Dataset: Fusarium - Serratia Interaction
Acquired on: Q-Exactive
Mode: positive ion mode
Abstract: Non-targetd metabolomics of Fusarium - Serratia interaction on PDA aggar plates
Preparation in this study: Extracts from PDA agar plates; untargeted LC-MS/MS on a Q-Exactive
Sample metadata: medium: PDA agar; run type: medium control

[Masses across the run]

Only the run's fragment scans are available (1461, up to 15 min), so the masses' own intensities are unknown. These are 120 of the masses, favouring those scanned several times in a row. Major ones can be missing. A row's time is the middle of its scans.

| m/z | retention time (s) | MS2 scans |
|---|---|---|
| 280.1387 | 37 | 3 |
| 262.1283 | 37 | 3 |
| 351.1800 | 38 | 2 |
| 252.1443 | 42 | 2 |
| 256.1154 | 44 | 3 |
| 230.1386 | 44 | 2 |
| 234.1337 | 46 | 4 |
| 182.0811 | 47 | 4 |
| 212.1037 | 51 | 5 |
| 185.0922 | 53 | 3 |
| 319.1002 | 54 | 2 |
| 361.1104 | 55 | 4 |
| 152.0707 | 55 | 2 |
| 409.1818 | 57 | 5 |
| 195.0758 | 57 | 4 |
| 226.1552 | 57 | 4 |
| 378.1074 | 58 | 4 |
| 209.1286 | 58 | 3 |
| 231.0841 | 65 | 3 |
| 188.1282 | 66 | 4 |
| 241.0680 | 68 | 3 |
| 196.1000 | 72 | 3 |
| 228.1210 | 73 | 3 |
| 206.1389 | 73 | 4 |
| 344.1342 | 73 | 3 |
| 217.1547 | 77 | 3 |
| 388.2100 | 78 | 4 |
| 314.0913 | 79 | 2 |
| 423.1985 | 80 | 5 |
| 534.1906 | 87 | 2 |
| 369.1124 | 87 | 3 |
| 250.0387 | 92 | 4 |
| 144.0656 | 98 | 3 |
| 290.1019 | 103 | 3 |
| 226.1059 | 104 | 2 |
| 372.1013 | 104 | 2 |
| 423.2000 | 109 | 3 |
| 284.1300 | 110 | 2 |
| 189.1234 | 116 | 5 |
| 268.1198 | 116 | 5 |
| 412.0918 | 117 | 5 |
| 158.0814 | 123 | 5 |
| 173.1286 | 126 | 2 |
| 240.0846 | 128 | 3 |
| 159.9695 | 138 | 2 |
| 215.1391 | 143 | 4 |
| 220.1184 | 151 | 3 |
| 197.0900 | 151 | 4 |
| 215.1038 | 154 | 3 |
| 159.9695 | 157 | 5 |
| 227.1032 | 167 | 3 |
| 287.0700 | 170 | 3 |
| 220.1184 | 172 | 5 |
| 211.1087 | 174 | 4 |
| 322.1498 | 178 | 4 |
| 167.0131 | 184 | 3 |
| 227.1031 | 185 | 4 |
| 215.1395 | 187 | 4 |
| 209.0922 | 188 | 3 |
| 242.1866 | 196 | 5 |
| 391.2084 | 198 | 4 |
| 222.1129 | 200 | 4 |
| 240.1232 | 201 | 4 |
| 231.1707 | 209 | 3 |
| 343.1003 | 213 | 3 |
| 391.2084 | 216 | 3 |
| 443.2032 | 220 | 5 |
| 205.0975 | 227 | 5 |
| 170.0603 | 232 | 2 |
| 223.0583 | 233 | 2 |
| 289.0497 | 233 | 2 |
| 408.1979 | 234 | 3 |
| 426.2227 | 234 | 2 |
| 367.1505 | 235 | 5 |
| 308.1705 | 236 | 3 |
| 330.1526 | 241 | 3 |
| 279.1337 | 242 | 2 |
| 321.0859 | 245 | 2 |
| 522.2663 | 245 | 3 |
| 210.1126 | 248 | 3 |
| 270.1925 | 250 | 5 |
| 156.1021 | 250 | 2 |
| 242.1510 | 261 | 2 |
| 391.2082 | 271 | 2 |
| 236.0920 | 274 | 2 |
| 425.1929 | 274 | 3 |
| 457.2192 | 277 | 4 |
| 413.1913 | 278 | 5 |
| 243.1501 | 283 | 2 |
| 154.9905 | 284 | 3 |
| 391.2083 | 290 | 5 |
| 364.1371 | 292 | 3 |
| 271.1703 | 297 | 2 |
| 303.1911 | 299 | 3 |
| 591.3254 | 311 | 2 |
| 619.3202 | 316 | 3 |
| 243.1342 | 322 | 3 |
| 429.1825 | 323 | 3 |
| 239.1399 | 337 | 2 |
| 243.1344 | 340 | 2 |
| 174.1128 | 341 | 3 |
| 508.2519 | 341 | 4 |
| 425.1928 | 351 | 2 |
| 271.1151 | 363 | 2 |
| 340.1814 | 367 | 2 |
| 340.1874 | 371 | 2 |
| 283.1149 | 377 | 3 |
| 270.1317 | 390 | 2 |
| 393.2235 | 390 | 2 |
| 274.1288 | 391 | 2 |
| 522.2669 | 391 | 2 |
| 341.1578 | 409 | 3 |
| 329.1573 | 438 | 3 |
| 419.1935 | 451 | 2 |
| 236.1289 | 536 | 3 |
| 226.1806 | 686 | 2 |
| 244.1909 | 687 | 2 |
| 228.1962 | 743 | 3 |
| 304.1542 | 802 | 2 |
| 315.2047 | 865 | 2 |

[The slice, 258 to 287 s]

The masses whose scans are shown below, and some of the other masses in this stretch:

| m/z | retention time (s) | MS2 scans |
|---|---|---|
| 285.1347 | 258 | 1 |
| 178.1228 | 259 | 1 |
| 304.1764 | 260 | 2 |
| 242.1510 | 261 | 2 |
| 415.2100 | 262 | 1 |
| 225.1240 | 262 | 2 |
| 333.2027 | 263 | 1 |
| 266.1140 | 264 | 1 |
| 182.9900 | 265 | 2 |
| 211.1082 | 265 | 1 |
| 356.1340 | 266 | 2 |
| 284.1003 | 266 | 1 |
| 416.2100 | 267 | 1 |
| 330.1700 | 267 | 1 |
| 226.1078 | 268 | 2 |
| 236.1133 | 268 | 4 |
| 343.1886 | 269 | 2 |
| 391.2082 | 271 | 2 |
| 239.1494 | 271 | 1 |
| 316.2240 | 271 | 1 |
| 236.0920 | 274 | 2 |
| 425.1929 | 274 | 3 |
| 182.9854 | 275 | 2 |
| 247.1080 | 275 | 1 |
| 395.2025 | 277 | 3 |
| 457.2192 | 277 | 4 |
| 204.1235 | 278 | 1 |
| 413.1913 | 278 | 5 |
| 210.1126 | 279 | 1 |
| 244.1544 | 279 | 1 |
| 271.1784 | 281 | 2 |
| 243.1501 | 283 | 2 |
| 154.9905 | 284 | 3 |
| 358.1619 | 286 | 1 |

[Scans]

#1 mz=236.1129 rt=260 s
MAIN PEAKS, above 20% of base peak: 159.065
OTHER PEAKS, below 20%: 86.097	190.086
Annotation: [M+NH4]+ of C9H14O6; probably triacetin, CC(=O)OCC(COC(C)=O)OC(C)=O or a near isomer. Confidence 0.81.
Possible structures for C9H14O6 [M+NH4]+ (probability): 0.45 triacetin, CC(=O)OCC(COC(C)=O)OC(C)=O; 0.55 other

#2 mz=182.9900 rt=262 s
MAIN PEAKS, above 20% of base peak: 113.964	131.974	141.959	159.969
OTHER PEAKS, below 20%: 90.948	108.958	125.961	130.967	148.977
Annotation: Likely inorganic or metal-containing ion. Confidence 0.80.

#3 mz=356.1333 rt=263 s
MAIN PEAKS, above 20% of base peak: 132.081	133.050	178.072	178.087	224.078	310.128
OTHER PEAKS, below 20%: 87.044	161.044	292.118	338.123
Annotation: Peaks explained: 310.128 C15H20NO6+, 178.087 C10H12NO2+, 133.050 C5H9O4+, 132.081 C9H10N+. Likely formula C16H21NO8 ([M+H]+, ion C16H22NO8+). Confidence 0.83.
Possible structures for C16H21NO8 [M+H]+ (probability): 0.09 O=C(OCC(O)C(O)C(O)C(O)C(=O)O)C1Cc2ccccc2CN1 (in silico); 0.09 O=C(O)C1Cc2ccccc2CN1C(=O)C(O)C(O)C(O)C(O)CO (in silico); 0.82 other

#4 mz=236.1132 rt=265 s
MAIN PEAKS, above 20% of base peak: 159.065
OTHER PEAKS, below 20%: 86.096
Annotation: Likely triacetin, CC(=O)OCC(COC(C)=O)OC(C)=O (C9H14O6, [M+NH4]+). Confidence 0.79.
Possible structures for C9H14O6 [M+NH4]+ (probability): 0.79 triacetin, CC(=O)OCC(COC(C)=O)OC(C)=O; 0.21 other

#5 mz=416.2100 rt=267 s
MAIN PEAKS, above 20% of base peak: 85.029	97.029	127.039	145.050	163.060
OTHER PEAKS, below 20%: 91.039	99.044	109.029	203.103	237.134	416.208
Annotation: Ion formula C16H34NO11+; adduct and structure open. Confidence 0.90.

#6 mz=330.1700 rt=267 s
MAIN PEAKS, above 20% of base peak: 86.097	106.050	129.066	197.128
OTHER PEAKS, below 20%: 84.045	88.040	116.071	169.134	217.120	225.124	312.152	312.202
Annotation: Small ions: 106.050 C3H8NO3+, 86.097 C5H12N+, 84.045 C4H6NO+.

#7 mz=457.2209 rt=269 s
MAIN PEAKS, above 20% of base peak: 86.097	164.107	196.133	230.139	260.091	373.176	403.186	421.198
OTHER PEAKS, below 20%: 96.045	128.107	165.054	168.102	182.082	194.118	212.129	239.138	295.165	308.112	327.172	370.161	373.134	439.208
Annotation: Likely formula C21H32N2O9 ([M+H]+, ion C21H33N2O9+). Confidence 0.81. Likely class: Carboxylic acids and derivatives.
Possible structures for C21H32N2O9 [M+H]+ (probability): 0.09 CCC(C)C(NC1(CO)OCC(O)C(O)C1O)C(=O)NC(Cc1ccc(O)cc1)C(=O)O; 0.06 CC(C)CC(NCC(=O)C(O)C(O)C(O)CO)C(=O)NC(Cc1ccc(O)cc1)C(=O)O (in silico); 0.04 CCC(C)C(NCC(=O)C(O)C(O)C(O)CO)C(=O)NC(Cc1ccc(O)cc1)C(=O)O (in silico); 0.04 CCC(C)C(NCC1(O)OCC(O)C(O)C1O)C(=O)NC(Cc1ccc(O)cc1)C(=O)O (in silico); 0.77 other

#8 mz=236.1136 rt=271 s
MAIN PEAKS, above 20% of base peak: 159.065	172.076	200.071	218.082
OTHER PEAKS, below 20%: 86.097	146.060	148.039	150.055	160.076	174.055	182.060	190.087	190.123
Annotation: Ion formula C9H18NO6+; adduct and structure open. This scan alone may not settle the call.

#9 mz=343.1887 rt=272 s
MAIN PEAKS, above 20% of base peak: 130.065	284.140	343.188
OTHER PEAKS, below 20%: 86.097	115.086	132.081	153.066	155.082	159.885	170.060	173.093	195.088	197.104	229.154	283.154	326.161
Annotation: Tentatively NC(N)=NCCCC1NC(=O)C(Cc2c[nH]c3ccccc23)NC1=O or a related isomer (C17H22N6O2, [M+H]+). Confidence 0.56. Likely class: Indoles and derivatives.

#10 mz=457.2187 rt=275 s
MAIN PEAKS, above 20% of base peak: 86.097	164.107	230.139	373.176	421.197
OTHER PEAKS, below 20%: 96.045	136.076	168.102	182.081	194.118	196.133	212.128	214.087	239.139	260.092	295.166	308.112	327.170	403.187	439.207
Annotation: Likely formula C21H32N2O9 ([M+H]+, ion C21H33N2O9+). Confidence 0.81. Likely class: Carboxylic acids and derivatives.

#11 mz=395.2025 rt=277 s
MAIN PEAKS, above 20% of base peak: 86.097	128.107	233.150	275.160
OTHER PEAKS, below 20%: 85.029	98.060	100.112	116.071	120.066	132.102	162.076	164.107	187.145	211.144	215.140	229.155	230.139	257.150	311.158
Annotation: Tentative composition C16H31N2O9+. Confidence 0.64.

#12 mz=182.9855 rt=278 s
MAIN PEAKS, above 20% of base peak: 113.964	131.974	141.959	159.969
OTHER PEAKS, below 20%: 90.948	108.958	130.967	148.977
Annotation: Likely inorganic or metal-containing ion. Confidence 0.80.

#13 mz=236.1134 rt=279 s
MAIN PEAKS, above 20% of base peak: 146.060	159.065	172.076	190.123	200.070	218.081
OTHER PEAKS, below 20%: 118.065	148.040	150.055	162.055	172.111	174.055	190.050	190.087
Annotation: Tentative composition C9H18NO6+. The call may need more than this one scan.

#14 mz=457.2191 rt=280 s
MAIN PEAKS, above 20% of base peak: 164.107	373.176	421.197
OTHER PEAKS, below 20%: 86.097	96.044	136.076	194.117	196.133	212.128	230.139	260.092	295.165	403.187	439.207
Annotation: Likely formula C21H32N2O9 ([M+H]+, ion C21H33N2O9+). Confidence 0.85.

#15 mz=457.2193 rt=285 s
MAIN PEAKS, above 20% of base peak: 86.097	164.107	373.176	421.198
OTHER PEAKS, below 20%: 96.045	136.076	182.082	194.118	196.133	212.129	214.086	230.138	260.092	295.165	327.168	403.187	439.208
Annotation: Likely formula C21H32N2O9 ([M+H]+, ion C21H33N2O9+). Confidence 0.81. Likely class: Carboxylic acids and derivatives.
Possible structures for C21H32N2O9 [M+H]+ (probability): 0.09 CCC(C)C(NC1(CO)OCC(O)C(O)C1O)C(=O)NC(Cc1ccc(O)cc1)C(=O)O; 0.06 CC(C)CC(NCC(=O)C(O)C(O)C(O)CO)C(=O)NC(Cc1ccc(O)cc1)C(=O)O (in silico); 0.04 CCC(C)C(NCC(=O)C(O)C(O)C(O)CO)C(=O)NC(Cc1ccc(O)cc1)C(=O)O (in silico); 0.04 CCC(C)C(NCC1(O)OCC(O)C(O)C1O)C(=O)NC(Cc1ccc(O)cc1)C(=O)O (in silico); 0.77 other

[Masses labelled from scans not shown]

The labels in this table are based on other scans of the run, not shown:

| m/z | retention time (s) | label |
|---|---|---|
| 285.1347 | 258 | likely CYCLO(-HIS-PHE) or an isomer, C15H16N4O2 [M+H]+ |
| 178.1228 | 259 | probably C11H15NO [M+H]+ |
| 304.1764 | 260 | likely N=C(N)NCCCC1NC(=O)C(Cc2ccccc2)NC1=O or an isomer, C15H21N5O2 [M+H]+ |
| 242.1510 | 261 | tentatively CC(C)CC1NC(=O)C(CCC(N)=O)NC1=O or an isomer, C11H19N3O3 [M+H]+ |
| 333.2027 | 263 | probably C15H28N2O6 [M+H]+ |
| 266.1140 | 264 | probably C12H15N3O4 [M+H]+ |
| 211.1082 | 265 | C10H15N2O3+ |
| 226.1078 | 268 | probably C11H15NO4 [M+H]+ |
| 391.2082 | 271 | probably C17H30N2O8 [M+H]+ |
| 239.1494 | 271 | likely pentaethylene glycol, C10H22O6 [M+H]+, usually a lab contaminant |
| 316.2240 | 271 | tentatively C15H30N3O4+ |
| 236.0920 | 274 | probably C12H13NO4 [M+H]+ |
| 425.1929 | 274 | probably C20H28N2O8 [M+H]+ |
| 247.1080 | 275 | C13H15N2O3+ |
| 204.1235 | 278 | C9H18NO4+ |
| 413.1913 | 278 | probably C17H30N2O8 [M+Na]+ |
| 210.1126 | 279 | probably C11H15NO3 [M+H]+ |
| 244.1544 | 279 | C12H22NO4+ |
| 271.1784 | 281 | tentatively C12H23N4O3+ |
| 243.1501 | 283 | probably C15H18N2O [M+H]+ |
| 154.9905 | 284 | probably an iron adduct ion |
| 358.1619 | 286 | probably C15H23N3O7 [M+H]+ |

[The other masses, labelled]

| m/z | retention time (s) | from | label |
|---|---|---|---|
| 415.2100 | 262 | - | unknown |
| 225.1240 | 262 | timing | probably [M+H-NH3]+ of the molecule that gives 242.1510 (tentatively CC(C)CC1NC(=O)C(CCC(N)=O)NC1=O or an isomer) |
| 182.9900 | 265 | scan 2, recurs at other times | probably an inorganic or metal-containing ion (perhaps background, or a peak's tail) |
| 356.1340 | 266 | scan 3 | probably C16H21NO8 [M+H]+ |
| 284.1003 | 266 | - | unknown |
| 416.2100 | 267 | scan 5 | C16H34NO11+ |
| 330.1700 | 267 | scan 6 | unknown |
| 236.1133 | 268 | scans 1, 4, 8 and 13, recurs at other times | likely triacetin or an isomer, C9H14O6 [M+NH4]+ (perhaps background, or a peak's tail) |
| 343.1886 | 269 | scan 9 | tentatively NC(N)=NCCCC1NC(=O)C(Cc2c[nH]c3ccccc23)NC1=O or an isomer, C17H22N6O2 [M+H]+ |
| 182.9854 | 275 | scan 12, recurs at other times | probably an inorganic or metal-containing ion (perhaps background, or a peak's tail) |
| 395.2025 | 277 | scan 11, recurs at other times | tentatively C16H31N2O9+ (perhaps background, or a peak's tail) |
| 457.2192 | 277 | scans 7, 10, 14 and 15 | probably C21H32N2O9 [M+H]+ |

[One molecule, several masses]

- At 261 s, 2 masses probably come from one molecule, tentatively CC(C)CC1NC(=O)C(CCC(N)=O)NC1=O or an isomer (C11H19N3O3): 242.1510 [M+H]+ and 225.1240 [M+H-NH3]+.